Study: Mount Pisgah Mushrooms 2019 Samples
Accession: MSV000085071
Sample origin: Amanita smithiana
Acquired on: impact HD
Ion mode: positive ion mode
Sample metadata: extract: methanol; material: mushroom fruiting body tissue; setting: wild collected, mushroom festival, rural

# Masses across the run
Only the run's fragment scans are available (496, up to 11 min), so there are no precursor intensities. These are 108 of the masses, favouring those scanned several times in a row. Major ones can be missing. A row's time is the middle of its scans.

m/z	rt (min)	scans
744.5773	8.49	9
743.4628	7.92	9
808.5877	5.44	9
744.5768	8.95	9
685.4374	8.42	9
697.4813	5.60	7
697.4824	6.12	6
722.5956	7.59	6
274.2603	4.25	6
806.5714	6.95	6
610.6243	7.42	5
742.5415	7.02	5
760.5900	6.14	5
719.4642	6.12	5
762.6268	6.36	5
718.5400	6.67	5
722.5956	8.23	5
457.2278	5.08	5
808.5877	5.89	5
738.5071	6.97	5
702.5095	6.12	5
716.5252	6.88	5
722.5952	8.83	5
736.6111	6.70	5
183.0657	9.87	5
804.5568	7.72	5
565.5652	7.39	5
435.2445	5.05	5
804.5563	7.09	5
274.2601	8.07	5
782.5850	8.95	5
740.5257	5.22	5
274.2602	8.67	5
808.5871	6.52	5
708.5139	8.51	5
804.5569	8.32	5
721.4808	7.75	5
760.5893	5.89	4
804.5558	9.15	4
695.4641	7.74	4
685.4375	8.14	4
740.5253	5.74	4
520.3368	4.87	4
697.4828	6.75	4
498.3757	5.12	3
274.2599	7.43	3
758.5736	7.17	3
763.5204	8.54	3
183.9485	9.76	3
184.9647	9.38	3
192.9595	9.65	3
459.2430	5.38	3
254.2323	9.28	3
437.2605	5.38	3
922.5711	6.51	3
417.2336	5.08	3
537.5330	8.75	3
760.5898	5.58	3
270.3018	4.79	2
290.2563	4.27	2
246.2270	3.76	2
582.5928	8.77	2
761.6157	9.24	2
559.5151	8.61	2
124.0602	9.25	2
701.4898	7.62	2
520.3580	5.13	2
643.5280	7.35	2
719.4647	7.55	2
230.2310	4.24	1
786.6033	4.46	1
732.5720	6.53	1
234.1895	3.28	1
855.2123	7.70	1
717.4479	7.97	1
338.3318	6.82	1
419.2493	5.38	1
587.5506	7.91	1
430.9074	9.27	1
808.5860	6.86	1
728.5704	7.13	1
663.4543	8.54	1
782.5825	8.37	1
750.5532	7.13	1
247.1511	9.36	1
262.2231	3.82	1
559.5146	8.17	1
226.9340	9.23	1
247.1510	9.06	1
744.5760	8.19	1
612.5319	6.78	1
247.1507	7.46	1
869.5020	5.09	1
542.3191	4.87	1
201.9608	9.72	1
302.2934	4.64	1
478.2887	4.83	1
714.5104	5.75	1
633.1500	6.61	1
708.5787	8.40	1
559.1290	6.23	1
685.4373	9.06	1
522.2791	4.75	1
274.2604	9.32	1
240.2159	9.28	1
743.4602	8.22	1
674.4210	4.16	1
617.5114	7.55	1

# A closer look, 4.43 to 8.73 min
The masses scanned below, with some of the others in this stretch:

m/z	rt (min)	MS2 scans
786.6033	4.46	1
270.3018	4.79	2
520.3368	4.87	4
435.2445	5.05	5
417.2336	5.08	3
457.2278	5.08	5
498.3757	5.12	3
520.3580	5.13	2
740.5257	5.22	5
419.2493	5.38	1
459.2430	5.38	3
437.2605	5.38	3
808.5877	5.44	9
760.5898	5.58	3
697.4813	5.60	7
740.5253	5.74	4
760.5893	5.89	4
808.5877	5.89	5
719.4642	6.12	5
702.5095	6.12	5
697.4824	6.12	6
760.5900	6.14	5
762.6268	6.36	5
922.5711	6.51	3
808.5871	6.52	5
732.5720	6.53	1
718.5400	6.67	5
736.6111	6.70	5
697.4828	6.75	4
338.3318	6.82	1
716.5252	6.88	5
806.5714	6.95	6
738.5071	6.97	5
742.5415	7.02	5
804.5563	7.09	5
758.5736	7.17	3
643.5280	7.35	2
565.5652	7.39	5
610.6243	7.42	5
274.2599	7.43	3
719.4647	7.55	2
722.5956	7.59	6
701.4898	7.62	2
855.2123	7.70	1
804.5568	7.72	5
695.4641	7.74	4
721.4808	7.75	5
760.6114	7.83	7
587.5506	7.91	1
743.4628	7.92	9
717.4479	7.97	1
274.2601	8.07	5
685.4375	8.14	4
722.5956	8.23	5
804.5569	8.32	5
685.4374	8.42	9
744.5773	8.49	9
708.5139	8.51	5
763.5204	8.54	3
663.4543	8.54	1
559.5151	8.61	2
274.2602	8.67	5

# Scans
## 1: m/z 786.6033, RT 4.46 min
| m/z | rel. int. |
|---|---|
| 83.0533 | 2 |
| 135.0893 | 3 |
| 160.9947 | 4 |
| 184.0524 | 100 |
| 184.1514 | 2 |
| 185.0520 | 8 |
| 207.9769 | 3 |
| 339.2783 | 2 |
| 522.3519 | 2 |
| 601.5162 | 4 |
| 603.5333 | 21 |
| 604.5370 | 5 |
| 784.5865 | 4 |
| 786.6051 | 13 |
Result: Ion formula probably C44H85NO8P+. Confidence 0.54.
Fragment ions: m/z 786.6051 precursor; m/z 603.5333 C39H71O4+

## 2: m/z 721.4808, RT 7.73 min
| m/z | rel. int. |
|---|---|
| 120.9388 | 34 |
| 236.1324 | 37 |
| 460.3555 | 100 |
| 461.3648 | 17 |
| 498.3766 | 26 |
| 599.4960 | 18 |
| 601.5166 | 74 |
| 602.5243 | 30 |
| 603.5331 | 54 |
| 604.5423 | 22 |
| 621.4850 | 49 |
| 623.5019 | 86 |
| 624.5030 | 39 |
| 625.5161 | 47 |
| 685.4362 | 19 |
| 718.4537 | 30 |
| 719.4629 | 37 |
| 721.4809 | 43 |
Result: Likely the lipid PA 36:3 (C39H71O8P, [M+Na]+). A better scan would help confirm this. Confidence 0.81.
Fragment ions: m/z 721.4809 precursor; m/z 625.5161 C39H70NaO4+; m/z 623.5019 C39H68NaO4+; m/z 601.5166 C37H70NaO4+; m/z 461.3648 C29H49O4+; m/z 460.3555 C29H48O4+•

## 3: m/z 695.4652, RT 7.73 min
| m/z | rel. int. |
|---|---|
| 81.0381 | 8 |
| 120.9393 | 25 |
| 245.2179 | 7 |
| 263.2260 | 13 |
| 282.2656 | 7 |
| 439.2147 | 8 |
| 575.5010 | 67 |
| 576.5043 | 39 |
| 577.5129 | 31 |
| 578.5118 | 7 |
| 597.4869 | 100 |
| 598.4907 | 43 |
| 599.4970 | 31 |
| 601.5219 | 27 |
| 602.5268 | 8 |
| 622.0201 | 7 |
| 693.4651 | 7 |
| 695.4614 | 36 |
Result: Likely the lipid PA 34:2 (C37H69O8P, [M+Na]+). Confidence 0.87.
Fragment ions: m/z 695.4614 precursor; m/z 597.4869 C37H66NaO4+; m/z 575.5010 C35H68NaO4+

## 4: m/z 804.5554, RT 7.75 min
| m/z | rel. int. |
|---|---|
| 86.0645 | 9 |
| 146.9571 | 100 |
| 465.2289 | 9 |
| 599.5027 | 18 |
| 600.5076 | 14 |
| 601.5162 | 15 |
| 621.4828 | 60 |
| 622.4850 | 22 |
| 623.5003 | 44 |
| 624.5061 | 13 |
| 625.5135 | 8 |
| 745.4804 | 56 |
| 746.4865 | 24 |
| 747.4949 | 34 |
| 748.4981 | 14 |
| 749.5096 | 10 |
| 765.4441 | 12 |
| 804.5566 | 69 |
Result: Ion formula probably C44H80NNaO8P+. This ion alone may not settle the call. Confidence 0.71.
Fragment ions: m/z 804.5566 precursor; m/z 747.4949 C41H73NaO8P+; m/z 745.4804 C41H71NaO8P+; m/z 600.5076 C33H72NNaO4P+

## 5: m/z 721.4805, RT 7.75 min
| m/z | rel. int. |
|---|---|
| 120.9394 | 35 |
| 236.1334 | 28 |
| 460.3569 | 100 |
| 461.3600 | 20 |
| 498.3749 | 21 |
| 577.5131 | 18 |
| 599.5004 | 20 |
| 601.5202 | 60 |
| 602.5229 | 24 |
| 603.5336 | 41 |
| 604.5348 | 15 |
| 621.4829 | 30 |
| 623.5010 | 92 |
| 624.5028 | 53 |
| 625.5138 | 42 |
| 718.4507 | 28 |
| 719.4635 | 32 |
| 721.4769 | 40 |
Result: Likely the lipid PA 36:3 (C39H71O8P, [M+Na]+). A better scan would help confirm this. Confidence 0.82.
Fragment ions: m/z 721.4769 precursor; m/z 625.5138 C39H70NaO4+; m/z 623.5010 C39H68NaO4+; m/z 599.5004 C37H68NaO4+; m/z 460.3569 C29H48O4+•

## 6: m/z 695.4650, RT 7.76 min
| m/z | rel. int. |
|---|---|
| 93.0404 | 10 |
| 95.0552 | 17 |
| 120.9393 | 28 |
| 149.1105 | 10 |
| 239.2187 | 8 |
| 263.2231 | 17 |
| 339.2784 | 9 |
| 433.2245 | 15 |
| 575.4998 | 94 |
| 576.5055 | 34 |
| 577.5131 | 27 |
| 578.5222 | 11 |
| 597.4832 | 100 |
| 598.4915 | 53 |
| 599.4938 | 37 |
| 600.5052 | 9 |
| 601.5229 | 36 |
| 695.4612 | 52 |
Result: Likely the lipid PA 34:2 (C37H69O8P, [M+Na]+). Confidence 0.88.
Fragment ions: m/z 695.4612 precursor; m/z 598.4915 C37H67NaO4+•; m/z 597.4832 C37H66NaO4+; m/z 575.4998 C35H68NaO4+; m/z 263.2231 C14H31O4+

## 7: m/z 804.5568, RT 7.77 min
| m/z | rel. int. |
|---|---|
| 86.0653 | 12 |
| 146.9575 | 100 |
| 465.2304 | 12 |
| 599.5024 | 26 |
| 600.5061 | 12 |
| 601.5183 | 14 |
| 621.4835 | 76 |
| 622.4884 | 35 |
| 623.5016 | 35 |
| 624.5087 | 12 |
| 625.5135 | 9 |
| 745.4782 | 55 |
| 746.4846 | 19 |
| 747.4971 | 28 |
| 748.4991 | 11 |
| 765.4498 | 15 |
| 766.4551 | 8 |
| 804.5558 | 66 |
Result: Ion formula probably C44H80NNaO8P+. This ion alone may not settle the call. Confidence 0.60.
Fragment ions: m/z 804.5558 precursor; m/z 746.4846 C41H72NaO8P+•; m/z 745.4782 C41H71NaO8P+

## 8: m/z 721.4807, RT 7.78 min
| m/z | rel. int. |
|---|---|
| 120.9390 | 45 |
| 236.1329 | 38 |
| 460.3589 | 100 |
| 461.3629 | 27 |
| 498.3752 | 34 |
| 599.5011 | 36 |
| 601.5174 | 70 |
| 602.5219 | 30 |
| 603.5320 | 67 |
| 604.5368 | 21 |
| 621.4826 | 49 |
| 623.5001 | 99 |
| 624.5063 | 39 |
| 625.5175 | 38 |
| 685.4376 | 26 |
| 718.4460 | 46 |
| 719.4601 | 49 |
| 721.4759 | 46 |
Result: Composition C39H71NaO8P+; not identified further. A better scan would help confirm this.

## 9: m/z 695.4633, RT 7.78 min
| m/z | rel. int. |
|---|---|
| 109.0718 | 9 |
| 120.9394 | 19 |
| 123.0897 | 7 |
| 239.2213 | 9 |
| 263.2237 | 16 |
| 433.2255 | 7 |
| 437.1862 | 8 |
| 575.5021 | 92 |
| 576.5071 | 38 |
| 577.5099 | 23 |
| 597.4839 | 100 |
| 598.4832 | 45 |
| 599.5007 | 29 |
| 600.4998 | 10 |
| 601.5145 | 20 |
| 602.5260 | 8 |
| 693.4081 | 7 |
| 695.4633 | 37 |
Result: Likely the lipid PA 34:2 (C37H69O8P, [M+Na]+). Confidence 0.88.
Fragment ions: m/z 695.4633 precursor; m/z 599.5007 C37H68NaO4+; m/z 597.4839 C37H66NaO4+; m/z 575.5021 C35H68NaO4+

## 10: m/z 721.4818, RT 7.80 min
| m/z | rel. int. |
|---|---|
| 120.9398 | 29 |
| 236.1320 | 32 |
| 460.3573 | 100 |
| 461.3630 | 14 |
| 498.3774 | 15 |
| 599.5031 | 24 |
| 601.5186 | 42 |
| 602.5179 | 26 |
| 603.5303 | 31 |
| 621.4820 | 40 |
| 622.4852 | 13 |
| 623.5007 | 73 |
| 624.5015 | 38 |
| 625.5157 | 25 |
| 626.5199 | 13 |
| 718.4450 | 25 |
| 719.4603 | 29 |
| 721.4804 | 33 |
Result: Composition C39H71NaO8P+; not identified further. A better scan would help confirm this.

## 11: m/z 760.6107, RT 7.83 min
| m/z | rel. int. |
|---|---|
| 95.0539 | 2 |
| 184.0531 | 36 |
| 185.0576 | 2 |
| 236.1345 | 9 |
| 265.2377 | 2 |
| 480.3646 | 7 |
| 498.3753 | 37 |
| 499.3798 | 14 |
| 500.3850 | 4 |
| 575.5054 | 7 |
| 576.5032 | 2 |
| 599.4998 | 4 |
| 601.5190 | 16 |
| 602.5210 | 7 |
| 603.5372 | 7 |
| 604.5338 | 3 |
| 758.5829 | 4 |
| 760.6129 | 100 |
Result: Ion formula probably C46H82NO7+. A better scan would help confirm this.

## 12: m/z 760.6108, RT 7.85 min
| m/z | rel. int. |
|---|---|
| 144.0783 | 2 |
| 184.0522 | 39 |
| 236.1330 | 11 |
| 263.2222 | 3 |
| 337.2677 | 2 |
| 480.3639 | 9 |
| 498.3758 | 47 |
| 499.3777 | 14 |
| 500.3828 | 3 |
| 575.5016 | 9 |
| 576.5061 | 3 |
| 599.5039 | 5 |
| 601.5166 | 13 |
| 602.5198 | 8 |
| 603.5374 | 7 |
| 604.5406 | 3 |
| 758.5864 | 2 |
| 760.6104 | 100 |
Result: Ion formula probably C46H82NO7+. A better scan would help confirm this.

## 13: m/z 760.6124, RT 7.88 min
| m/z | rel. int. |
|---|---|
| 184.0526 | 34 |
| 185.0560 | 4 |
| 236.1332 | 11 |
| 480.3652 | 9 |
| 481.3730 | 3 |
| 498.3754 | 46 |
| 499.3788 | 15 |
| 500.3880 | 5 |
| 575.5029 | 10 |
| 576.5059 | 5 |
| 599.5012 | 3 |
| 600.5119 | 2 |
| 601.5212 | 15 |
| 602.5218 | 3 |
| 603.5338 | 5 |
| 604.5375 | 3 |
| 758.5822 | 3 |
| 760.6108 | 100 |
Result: Ion formula probably C46H82NO7+. A better scan would help confirm this.

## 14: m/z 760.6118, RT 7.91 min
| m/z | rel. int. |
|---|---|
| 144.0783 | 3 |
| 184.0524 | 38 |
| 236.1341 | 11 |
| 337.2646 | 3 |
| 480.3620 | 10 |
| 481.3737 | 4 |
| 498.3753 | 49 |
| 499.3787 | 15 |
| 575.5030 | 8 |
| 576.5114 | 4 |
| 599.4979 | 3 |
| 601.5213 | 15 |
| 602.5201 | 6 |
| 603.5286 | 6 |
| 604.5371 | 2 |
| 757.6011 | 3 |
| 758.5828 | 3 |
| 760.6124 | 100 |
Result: Ion formula probably C46H82NO7+. A better scan would help confirm this.

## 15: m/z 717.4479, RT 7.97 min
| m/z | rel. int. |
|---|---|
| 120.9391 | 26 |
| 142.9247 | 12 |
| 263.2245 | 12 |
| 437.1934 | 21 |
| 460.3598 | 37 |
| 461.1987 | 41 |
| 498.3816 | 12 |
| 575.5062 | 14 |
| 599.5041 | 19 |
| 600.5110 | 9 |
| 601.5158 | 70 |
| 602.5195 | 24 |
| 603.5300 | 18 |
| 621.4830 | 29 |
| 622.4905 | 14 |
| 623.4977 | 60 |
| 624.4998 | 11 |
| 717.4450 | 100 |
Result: Ion formula probably C39H67NaO8P+. A better scan would help confirm this. Much of the strong signal is not assigned to this ion.

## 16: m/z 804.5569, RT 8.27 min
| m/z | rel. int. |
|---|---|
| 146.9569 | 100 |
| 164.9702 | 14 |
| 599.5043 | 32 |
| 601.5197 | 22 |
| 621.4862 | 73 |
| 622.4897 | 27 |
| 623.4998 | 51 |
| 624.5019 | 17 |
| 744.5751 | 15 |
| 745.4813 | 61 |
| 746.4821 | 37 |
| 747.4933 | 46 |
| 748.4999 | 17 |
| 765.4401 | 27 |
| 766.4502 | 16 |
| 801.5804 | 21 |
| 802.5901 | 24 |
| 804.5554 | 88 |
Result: Ion formula probably C44H80NNaO8P+. A better scan would help confirm this. Confidence 0.76.
Fragment ions: m/z 804.5554 precursor; m/z 747.4933 C41H73NaO8P+; m/z 746.4821 C41H72NaO8P+•; m/z 745.4813 C41H71NaO8P+

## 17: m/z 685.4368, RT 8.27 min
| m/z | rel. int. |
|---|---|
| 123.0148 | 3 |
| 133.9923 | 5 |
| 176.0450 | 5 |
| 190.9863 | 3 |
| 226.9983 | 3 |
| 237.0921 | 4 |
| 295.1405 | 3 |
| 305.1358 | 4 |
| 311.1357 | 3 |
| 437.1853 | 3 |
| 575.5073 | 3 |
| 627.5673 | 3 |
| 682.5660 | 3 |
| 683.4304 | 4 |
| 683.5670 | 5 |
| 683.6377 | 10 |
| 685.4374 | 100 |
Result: Ion formula probably C42H63NaO4P+. This ion alone may not settle the call.

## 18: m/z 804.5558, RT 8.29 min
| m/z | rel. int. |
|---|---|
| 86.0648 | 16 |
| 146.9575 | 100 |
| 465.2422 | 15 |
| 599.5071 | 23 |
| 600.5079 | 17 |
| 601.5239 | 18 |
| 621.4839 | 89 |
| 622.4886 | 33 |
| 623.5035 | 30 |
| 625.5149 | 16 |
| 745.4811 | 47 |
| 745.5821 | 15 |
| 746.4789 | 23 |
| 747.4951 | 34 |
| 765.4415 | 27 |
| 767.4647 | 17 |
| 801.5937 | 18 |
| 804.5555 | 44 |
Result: Ion formula probably C44H80NNaO8P+. A better scan would help confirm this. Confidence 0.73.
Fragment ions: m/z 804.5555 precursor; m/z 747.4951 C41H73NaO8P+; m/z 745.4811 C41H71NaO8P+; m/z 601.5239 C42H67NO+•; m/z 600.5079 C33H72NNaO4P+; m/z 599.5071 C42H65NO+•; m/z 465.2422 C25H38O6P+

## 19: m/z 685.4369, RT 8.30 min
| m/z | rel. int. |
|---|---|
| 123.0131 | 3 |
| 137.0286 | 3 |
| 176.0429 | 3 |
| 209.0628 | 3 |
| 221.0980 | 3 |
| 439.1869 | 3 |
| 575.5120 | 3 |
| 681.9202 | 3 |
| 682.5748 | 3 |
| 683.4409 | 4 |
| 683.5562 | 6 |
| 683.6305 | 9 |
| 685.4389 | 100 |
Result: Ion formula probably C42H63NaO4P+. This ion alone may not settle the call.

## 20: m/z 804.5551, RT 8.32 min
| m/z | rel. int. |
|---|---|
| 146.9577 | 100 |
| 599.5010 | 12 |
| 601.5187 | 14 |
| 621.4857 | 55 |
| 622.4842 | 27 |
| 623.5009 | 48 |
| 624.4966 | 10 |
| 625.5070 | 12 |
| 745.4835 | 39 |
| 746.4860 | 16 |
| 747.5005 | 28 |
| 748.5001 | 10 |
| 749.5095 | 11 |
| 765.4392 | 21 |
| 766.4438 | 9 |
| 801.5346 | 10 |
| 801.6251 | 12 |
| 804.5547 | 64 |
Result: Ion formula probably C44H80NNaO8P+. A better scan would help confirm this.

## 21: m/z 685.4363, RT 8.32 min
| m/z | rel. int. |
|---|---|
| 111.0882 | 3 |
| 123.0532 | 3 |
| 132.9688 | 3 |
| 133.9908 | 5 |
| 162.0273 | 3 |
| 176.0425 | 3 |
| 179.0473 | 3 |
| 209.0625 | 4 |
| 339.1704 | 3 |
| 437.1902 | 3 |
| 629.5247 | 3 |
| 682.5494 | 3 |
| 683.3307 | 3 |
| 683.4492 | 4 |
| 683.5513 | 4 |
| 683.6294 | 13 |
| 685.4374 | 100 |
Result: Ion formula probably C42H63NaO4P+. This ion alone may not settle the call.

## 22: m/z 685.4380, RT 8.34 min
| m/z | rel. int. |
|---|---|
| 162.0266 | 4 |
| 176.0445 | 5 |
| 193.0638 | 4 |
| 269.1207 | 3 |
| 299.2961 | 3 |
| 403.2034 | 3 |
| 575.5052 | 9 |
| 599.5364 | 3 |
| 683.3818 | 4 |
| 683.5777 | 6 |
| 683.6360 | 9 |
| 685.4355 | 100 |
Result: Ion formula probably C42H63NaO4P+. This ion alone may not settle the call.

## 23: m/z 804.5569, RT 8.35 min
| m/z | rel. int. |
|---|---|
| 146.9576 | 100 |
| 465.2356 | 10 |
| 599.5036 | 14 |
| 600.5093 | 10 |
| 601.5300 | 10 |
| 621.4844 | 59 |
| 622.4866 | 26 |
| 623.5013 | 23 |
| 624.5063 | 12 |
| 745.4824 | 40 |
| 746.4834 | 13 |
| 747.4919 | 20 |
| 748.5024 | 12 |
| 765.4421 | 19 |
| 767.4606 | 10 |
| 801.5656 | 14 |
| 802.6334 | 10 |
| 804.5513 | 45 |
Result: Ion formula probably C44H80NNaO8P+. A better scan would help confirm this.

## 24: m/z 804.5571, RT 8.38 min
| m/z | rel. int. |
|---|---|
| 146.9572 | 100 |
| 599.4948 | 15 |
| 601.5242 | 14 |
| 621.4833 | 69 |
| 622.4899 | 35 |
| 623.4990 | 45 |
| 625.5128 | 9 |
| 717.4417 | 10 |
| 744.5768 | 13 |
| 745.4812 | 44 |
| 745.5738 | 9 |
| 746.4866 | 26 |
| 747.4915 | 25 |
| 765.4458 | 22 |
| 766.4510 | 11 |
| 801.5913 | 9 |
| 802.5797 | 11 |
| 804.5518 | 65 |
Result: Ion formula probably C44H80NNaO8P+. A better scan would help confirm this. Confidence 0.74.
Fragment ions: m/z 804.5518 precursor; m/z 747.4915 C41H73NaO8P+; m/z 746.4866 C41H72NaO8P+•; m/z 745.4812 C41H71NaO8P+; m/z 601.5242 C42H67NO+•

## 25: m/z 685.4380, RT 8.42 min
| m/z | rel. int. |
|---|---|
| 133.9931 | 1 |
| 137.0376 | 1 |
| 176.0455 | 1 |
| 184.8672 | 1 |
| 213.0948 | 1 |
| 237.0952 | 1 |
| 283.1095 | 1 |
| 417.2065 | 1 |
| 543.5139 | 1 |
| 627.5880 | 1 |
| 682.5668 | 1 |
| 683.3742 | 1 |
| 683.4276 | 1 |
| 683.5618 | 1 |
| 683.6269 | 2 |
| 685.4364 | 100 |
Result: Ion formula probably C42H63NaO4P+. This ion alone may not settle the call.

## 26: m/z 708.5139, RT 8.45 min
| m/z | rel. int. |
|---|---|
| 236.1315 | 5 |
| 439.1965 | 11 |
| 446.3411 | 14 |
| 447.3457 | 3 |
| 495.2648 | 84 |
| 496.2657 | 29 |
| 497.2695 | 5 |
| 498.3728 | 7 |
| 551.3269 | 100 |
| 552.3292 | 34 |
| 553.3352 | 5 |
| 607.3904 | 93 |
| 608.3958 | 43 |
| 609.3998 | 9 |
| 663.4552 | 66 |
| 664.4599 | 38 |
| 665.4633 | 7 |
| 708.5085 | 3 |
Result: Candidate ion formulas, none certain: C44H71NO4P+ 0.08. Precursor loses C2H7N to 663.4552.

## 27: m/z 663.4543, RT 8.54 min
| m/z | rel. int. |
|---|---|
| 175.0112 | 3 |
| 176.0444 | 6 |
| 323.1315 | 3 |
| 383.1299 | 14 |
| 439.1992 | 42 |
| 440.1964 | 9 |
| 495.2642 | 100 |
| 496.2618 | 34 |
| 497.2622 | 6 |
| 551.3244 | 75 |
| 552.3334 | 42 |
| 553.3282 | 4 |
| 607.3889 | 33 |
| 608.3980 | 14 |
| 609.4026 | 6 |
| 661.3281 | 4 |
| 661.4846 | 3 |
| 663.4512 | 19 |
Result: Likely Tris(2,4-di-tert-butylphenyl)phosphate, CC(C)(C)c1ccc(OP(=O)(Oc2ccc(C(C)(C)C)cc2C(C)(C)C)Oc2ccc(C(C)(C)C)cc2C(C)(C)C)c(C(C)(C)C)c1 (C42H63O4P, [M+H]+). Confidence 0.83.
Structure candidates for C42H63O4P [M+H]+, most likely first: Tris(2,4-di-tert-butylphenyl)phosphate, CC(C)(C)c1ccc(OP(=O)(Oc2ccc(C(C)(C)C)cc2C(C)(C)C)Oc2ccc(C(C)(C)C)cc2C(C)(C)C)c(C(C)(C)C)c1 0.83; not listed 0.17
Fragment ions: m/z 663.4512 precursor; m/z 608.3980 C38H57O4P+•; m/z 607.3889 C38H56O4P+; m/z 552.3334 C34H49O4P+•; m/z 495.2642 C30H40O4P+

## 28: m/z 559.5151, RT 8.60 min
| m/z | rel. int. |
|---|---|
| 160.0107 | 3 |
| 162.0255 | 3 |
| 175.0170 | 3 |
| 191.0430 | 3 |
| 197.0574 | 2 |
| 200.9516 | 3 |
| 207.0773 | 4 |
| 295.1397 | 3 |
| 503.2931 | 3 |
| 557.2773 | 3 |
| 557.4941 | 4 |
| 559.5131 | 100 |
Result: Reads as inorganic or metal-containing ion. A better scan would help confirm this. Confidence 0.78.

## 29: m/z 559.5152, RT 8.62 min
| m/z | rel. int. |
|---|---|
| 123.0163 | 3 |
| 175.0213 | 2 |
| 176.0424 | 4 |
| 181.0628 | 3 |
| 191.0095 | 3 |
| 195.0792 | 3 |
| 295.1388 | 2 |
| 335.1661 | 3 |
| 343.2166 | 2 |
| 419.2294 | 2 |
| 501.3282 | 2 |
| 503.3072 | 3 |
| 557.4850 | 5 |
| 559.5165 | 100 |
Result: Reads as inorganic or metal-containing ion. A better scan would help confirm this. Confidence 0.77.

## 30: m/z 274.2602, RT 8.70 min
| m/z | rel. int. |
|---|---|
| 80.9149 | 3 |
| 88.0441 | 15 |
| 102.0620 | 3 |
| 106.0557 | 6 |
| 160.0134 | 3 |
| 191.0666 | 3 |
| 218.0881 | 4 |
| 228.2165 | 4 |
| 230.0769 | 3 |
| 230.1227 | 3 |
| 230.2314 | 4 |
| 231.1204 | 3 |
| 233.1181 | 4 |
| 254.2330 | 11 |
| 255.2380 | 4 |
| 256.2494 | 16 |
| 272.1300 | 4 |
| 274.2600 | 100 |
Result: Precursor loses H2O to 256.2494, C2H6O to 228.2165.

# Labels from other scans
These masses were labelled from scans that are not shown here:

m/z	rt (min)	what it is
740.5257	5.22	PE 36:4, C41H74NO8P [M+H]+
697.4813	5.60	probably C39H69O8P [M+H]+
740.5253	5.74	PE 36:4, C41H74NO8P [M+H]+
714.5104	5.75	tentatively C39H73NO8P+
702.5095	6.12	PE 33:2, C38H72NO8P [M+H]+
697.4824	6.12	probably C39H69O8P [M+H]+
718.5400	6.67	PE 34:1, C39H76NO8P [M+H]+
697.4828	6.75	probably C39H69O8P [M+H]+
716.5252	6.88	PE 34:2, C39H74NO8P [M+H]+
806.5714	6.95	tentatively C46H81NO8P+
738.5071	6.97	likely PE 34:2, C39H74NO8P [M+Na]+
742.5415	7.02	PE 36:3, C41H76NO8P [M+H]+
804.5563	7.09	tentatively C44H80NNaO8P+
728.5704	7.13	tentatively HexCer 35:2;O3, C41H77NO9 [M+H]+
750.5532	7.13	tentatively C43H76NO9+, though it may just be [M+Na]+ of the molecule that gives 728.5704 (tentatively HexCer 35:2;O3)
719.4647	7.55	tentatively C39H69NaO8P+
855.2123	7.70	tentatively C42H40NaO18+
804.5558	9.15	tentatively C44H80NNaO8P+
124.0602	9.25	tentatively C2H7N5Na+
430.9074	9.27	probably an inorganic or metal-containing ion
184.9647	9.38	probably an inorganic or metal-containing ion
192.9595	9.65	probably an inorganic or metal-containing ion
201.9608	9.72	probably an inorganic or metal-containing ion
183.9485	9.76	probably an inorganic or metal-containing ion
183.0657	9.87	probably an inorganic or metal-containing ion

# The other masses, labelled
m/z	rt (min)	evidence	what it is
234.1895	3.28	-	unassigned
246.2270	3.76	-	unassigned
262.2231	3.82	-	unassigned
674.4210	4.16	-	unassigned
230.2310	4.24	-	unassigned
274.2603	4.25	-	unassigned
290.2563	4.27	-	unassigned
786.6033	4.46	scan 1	tentatively C44H85NO8P+
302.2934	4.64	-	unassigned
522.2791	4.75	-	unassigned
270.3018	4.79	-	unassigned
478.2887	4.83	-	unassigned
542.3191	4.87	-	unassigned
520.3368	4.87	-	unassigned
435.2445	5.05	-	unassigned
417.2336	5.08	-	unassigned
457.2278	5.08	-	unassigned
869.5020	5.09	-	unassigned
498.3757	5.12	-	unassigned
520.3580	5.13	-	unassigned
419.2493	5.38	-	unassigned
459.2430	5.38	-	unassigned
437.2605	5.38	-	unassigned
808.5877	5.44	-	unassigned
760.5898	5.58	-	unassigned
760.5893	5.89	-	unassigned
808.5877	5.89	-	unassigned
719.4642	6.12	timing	probably [M+Na]+ of the molecule that gives 697.4824 (C39H69O8P)
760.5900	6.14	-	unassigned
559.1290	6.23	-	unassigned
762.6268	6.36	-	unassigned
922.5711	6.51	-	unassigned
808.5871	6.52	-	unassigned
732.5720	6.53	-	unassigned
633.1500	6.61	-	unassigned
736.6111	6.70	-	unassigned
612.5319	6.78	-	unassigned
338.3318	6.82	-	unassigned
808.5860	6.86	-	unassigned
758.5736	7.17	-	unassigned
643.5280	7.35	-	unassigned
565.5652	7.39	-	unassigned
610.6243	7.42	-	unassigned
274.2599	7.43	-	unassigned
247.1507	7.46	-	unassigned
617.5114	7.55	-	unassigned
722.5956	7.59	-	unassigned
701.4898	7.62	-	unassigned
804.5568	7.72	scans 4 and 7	tentatively C44H80NNaO8P+
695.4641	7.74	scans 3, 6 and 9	likely PA 34:2, C37H69O8P [M+Na]+
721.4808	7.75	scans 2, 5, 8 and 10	likely PA 36:3, C39H71O8P [M+Na]+
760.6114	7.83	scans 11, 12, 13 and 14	tentatively C46H82NO7+
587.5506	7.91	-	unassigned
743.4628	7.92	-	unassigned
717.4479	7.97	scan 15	tentatively C39H67NaO8P+ (the spectrum may be mixed)
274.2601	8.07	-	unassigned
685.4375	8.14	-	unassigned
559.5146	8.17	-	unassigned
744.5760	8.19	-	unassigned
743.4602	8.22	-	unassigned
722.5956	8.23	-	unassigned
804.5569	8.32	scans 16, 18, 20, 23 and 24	tentatively C44H80NNaO8P+
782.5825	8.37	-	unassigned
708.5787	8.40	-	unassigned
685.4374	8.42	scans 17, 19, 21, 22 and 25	tentatively C42H63NaO4P+
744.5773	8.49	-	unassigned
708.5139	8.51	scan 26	unassigned
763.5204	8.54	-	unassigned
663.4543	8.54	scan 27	likely Tris(2,4-di-tert-butylphenyl)phosphate, C42H63O4P [M+H]+, usually a lab contaminant
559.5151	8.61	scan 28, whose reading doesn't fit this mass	unassigned
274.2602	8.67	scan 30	unassigned
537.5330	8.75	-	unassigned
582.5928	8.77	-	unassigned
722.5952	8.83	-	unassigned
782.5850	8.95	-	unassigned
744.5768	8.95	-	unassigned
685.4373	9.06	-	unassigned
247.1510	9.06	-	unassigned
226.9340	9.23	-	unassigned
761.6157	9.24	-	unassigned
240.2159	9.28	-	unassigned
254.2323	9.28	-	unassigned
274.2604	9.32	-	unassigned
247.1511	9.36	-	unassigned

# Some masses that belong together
- At 6.12 min, 2 masses probably come from one molecule, C39H69O8P: 697.4824 [M+H]+ and 719.4642 [M+Na]+.